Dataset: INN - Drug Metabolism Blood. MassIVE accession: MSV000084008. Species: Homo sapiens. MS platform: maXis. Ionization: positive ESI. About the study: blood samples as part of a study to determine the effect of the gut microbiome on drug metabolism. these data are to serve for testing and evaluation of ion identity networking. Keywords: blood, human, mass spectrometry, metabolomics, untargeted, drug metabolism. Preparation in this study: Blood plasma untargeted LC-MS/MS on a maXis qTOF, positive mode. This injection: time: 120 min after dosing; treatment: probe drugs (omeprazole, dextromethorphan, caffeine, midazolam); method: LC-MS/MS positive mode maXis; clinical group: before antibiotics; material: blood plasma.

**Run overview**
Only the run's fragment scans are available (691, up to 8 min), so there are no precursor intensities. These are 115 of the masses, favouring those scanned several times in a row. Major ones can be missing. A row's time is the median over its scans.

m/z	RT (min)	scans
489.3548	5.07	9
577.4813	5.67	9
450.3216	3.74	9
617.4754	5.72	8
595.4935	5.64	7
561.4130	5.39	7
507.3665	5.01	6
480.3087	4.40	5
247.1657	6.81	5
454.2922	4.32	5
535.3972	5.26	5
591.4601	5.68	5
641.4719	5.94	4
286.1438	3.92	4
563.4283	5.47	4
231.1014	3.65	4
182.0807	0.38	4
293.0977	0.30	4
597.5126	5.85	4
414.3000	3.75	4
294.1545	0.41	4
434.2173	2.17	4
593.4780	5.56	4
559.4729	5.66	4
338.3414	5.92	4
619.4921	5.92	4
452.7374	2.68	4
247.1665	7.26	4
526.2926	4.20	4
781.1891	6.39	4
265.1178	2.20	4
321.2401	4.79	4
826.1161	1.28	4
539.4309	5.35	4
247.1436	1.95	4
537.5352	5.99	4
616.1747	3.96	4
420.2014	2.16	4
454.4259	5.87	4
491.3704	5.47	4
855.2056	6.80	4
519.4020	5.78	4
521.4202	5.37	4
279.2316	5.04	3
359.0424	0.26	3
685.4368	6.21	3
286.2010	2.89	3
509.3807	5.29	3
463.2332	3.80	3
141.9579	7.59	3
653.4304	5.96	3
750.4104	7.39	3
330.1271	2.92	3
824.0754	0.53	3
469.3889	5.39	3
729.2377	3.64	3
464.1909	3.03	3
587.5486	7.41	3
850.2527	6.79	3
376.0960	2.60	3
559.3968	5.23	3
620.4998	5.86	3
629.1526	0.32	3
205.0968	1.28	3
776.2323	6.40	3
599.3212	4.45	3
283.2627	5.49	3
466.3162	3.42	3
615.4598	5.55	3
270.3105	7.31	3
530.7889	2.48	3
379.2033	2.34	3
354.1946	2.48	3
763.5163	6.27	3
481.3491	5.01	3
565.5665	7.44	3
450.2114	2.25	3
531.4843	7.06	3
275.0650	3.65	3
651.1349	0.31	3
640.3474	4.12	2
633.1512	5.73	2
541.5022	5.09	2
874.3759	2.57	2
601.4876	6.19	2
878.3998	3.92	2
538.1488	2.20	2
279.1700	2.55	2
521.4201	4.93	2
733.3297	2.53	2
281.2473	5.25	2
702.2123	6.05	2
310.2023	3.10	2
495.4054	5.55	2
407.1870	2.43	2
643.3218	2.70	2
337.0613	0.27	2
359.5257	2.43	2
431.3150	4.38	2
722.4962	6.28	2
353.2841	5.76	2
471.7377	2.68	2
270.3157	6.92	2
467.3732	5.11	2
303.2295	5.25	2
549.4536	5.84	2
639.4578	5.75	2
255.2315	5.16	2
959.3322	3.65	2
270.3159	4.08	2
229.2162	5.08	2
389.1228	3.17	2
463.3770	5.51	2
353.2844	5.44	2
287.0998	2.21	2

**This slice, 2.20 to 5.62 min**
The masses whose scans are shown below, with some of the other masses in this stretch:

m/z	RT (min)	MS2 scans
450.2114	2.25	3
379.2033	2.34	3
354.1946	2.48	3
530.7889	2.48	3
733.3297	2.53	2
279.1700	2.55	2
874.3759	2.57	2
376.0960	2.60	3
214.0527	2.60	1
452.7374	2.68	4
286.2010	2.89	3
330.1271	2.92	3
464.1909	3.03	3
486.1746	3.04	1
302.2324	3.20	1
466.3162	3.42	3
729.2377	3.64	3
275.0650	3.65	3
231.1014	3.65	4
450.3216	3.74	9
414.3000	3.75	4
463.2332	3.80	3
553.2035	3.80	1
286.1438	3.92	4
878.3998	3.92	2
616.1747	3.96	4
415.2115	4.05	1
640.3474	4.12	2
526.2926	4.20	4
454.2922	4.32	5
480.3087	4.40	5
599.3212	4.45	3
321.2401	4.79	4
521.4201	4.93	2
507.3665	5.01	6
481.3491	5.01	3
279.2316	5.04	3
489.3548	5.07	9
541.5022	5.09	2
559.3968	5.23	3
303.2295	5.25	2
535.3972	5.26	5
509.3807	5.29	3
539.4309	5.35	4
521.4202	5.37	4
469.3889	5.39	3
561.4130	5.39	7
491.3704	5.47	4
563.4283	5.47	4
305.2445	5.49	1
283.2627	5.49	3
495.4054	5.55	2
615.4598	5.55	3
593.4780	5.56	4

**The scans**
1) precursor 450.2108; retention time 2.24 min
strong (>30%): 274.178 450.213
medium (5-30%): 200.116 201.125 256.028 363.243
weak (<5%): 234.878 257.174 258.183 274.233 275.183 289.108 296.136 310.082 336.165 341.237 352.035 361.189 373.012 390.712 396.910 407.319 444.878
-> Tentative composition C23H32NO8+. This scan alone may not settle the call.

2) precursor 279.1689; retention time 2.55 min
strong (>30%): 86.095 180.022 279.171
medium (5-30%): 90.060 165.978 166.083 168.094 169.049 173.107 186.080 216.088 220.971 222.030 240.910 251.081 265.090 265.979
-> Tentative composition C15H23N2O3+. This scan alone may not settle the call.

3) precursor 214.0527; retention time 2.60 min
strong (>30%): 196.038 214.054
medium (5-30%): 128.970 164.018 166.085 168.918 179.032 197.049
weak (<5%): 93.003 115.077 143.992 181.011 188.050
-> Ion formula C9H12NO3S+; adduct and structure open. Possibly formed in the source.

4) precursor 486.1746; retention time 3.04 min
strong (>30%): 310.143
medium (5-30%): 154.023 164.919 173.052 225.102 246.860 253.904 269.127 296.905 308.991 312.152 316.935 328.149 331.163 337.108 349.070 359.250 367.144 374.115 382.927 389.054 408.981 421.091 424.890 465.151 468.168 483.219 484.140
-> C23H29NNaO9+; most likely C23H29NO9 as [M+Na]+. No structure assigned. Likely class: Organooxygen compounds. This ion alone may not settle the call.
Annotated peaks:
  310.143 C19H20NO3+ (loss of C4H9NaO6)
  349.070 C20H13O6+

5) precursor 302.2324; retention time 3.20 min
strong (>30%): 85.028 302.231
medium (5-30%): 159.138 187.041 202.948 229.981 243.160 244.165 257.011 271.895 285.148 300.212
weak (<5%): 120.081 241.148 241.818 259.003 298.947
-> Ion formula C16H32NO4+; adduct and structure open.

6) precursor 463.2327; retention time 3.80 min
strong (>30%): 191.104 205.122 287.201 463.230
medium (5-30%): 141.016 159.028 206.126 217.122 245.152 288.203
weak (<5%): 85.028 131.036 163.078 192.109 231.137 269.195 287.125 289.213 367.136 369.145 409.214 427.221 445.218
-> Tentative composition C25H35O8+. This scan alone may not settle the call.
Annotated peaks:
  159.028 C6H7O5+
  205.122 C13H17O2+
  217.122 C14H17O2+
  231.137 C15H19O2+
  245.152 C16H21O2+
  287.201 C19H27O2+ (loss of C6H8O6)
  463.230 precursor

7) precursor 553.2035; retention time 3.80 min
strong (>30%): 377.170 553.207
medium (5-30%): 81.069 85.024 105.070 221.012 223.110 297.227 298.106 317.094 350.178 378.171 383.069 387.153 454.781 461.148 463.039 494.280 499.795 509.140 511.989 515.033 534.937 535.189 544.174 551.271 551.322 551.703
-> Neutral losses: C6H8O6 to 377.170. Fragments with one fitting formula: 105.070 C8H9+.

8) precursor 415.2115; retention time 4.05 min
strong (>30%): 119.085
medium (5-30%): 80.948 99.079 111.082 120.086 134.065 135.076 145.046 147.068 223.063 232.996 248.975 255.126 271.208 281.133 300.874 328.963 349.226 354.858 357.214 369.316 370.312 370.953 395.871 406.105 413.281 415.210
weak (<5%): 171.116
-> Tentative composition C24H31O6+.
Annotated peaks:
  99.079 C6H11O+
  119.085 C9H11+
  171.116 C13H15+
  415.210 precursor

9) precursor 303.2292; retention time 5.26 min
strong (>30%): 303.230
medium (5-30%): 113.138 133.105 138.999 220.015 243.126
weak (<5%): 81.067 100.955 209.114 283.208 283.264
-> Tentative composition C18H32NaO2+. This ion alone may not settle the call.

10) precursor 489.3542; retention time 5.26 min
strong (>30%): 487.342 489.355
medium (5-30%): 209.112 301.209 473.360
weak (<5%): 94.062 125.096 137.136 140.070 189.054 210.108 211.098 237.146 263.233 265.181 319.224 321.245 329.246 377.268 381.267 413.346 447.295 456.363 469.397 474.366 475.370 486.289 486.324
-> Tentative composition C28H50NaO5+. This ion alone may not settle the call.

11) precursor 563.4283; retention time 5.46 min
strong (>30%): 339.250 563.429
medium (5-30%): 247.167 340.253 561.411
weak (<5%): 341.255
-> Tentative composition C32H60NaO6+.
Annotated peaks:
  247.167 C14H24NaO2+
  339.250 C18H36NaO4+
  563.429 precursor

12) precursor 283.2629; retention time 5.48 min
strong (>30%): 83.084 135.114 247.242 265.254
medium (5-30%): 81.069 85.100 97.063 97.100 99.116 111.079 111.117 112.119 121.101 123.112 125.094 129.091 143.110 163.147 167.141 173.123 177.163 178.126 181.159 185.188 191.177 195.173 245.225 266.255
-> Ion formula C18H35O2+; adduct and structure open.

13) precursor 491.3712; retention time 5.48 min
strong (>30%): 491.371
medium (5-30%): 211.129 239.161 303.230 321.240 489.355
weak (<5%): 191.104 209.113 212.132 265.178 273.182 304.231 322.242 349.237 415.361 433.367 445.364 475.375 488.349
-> Tentative composition C30H51O5+. This scan alone may not settle the call.

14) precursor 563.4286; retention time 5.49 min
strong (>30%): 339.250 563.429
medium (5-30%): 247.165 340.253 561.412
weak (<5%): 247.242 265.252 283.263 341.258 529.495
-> Tentative composition C32H60NaO6+.
Annotated peaks:
  265.252 C18H33O+
  283.263 C18H35O2+
  339.250 C18H36NaO4+
  563.429 precursor

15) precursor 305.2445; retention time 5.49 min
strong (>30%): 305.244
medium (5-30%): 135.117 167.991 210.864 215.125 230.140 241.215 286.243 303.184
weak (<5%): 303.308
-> Ion formula C18H34NaO2+; adduct and structure open. This ion alone may not settle the call.

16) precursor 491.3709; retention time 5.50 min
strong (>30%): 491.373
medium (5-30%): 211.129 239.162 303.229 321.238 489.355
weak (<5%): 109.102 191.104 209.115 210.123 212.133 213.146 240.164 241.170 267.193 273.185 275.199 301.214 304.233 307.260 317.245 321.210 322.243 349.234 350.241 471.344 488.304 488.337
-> Tentative composition C30H51O5+. This scan alone may not settle the call.

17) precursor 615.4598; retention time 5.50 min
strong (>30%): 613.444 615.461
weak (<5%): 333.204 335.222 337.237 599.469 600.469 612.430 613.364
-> Tentative composition C38H63O6+. This scan alone may not settle the call.

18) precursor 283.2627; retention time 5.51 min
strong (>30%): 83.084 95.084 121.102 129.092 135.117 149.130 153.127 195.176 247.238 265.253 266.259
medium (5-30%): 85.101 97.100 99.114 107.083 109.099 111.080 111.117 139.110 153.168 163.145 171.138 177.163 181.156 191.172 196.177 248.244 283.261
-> Ion formula C18H35O2+; adduct and structure open. This scan alone may not settle the call.

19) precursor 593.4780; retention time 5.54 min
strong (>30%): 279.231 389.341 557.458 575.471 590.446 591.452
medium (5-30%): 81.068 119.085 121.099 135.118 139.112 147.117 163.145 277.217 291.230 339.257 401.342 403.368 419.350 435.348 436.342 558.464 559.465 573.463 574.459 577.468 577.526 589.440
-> Tentative composition C36H65O6+. This scan alone may not settle the call.

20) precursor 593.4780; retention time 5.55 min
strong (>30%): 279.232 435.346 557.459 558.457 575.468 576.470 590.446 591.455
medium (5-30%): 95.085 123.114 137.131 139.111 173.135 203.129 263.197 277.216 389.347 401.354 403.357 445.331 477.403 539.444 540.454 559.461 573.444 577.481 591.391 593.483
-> Ion formula C36H65O6+; adduct and structure open. This scan alone may not settle the call.

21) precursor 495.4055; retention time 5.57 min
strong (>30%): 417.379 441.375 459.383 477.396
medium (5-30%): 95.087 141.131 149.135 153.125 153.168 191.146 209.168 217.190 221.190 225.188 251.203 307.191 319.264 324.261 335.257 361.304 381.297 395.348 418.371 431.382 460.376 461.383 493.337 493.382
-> Tentative composition C30H55O5+. This scan alone may not settle the call. Much of the strong signal is not assigned to this ion.

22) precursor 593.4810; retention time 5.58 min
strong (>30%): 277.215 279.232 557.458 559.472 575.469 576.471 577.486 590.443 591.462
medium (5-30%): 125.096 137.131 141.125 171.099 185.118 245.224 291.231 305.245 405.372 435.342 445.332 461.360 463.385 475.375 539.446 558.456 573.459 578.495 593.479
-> Neutral losses: H2O to 575.469, 2 H2O to 557.458. Fragments with one fitting formula: 125.096 C8H13O+.

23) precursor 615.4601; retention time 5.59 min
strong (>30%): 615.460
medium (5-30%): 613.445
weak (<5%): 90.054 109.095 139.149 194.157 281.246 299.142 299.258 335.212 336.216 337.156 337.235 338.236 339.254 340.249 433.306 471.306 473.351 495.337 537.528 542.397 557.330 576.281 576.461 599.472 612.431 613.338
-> Tentative composition C36H64NaO6+. This scan alone may not settle the call.

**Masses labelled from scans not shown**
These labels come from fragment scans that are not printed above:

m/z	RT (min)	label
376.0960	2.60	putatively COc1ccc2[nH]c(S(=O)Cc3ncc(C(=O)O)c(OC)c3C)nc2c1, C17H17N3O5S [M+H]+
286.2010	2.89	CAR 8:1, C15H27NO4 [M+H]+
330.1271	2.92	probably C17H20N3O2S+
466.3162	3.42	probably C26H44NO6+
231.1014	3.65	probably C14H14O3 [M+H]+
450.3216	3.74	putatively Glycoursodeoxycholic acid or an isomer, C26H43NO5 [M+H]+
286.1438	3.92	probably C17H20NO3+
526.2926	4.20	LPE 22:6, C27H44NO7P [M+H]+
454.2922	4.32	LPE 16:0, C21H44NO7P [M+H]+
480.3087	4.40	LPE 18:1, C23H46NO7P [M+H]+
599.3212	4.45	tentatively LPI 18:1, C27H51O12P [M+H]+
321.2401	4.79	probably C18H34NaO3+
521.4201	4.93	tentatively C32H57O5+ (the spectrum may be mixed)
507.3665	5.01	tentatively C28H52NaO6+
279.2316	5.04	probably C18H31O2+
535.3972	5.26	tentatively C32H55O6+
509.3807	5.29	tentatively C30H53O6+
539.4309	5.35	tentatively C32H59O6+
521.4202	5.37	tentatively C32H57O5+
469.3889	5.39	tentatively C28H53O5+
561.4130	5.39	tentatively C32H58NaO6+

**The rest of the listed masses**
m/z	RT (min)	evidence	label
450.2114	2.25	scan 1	tentatively C23H32NO8+
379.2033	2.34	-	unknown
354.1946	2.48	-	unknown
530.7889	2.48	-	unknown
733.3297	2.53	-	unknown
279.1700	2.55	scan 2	tentatively C15H23N2O3+
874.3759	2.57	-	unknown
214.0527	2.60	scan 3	probably C9H12NO3S+
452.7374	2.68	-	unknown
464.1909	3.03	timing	probably [M+H]+ of the molecule that gives 486.1746 (C23H29NO9)
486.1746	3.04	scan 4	probably C23H29NO9 [M+Na]+
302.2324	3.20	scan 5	probably C16H32NO4+
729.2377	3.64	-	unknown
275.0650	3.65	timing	probably [M+2Na-H]+ of the molecule that gives 231.1014 (C14H14O3)
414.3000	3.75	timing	probably [M+H-2H2O]+ of the molecule that gives 450.3216 (putatively Glycoursodeoxycholic acid or an isomer)
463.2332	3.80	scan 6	tentatively C25H35O8+
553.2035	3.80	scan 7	unknown
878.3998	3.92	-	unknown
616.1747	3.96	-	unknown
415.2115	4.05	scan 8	tentatively C24H31O6+
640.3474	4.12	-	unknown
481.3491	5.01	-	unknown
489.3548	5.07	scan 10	tentatively C28H50NaO5+
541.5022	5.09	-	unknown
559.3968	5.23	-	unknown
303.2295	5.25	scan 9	tentatively C18H32NaO2+
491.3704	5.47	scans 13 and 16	tentatively C30H51O5+
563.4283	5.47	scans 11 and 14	tentatively C32H60NaO6+
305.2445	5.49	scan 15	probably C18H34NaO2+
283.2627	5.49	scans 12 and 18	probably C18H35O2+
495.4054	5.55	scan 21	tentatively C30H55O5+ (the spectrum may be mixed)
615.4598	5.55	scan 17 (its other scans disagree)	tentatively C38H63O6+
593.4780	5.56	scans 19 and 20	tentatively C36H65O6+

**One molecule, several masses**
- At 3.04 min, 2 masses probably come from one molecule, C23H29NO9: 486.1746 [M+Na]+ and 464.1909 [M+H]+.
- At 3.65 min, 2 masses probably come from one molecule, C14H14O3: 231.1014 [M+H]+ and 275.0650 [M+2Na-H]+.
- At 3.74 min, 2 masses probably come from one molecule, putatively Glycoursodeoxycholic acid or an isomer (C26H43NO5): 450.3216 [M+H]+ and 414.3000 [M+H-2H2O]+.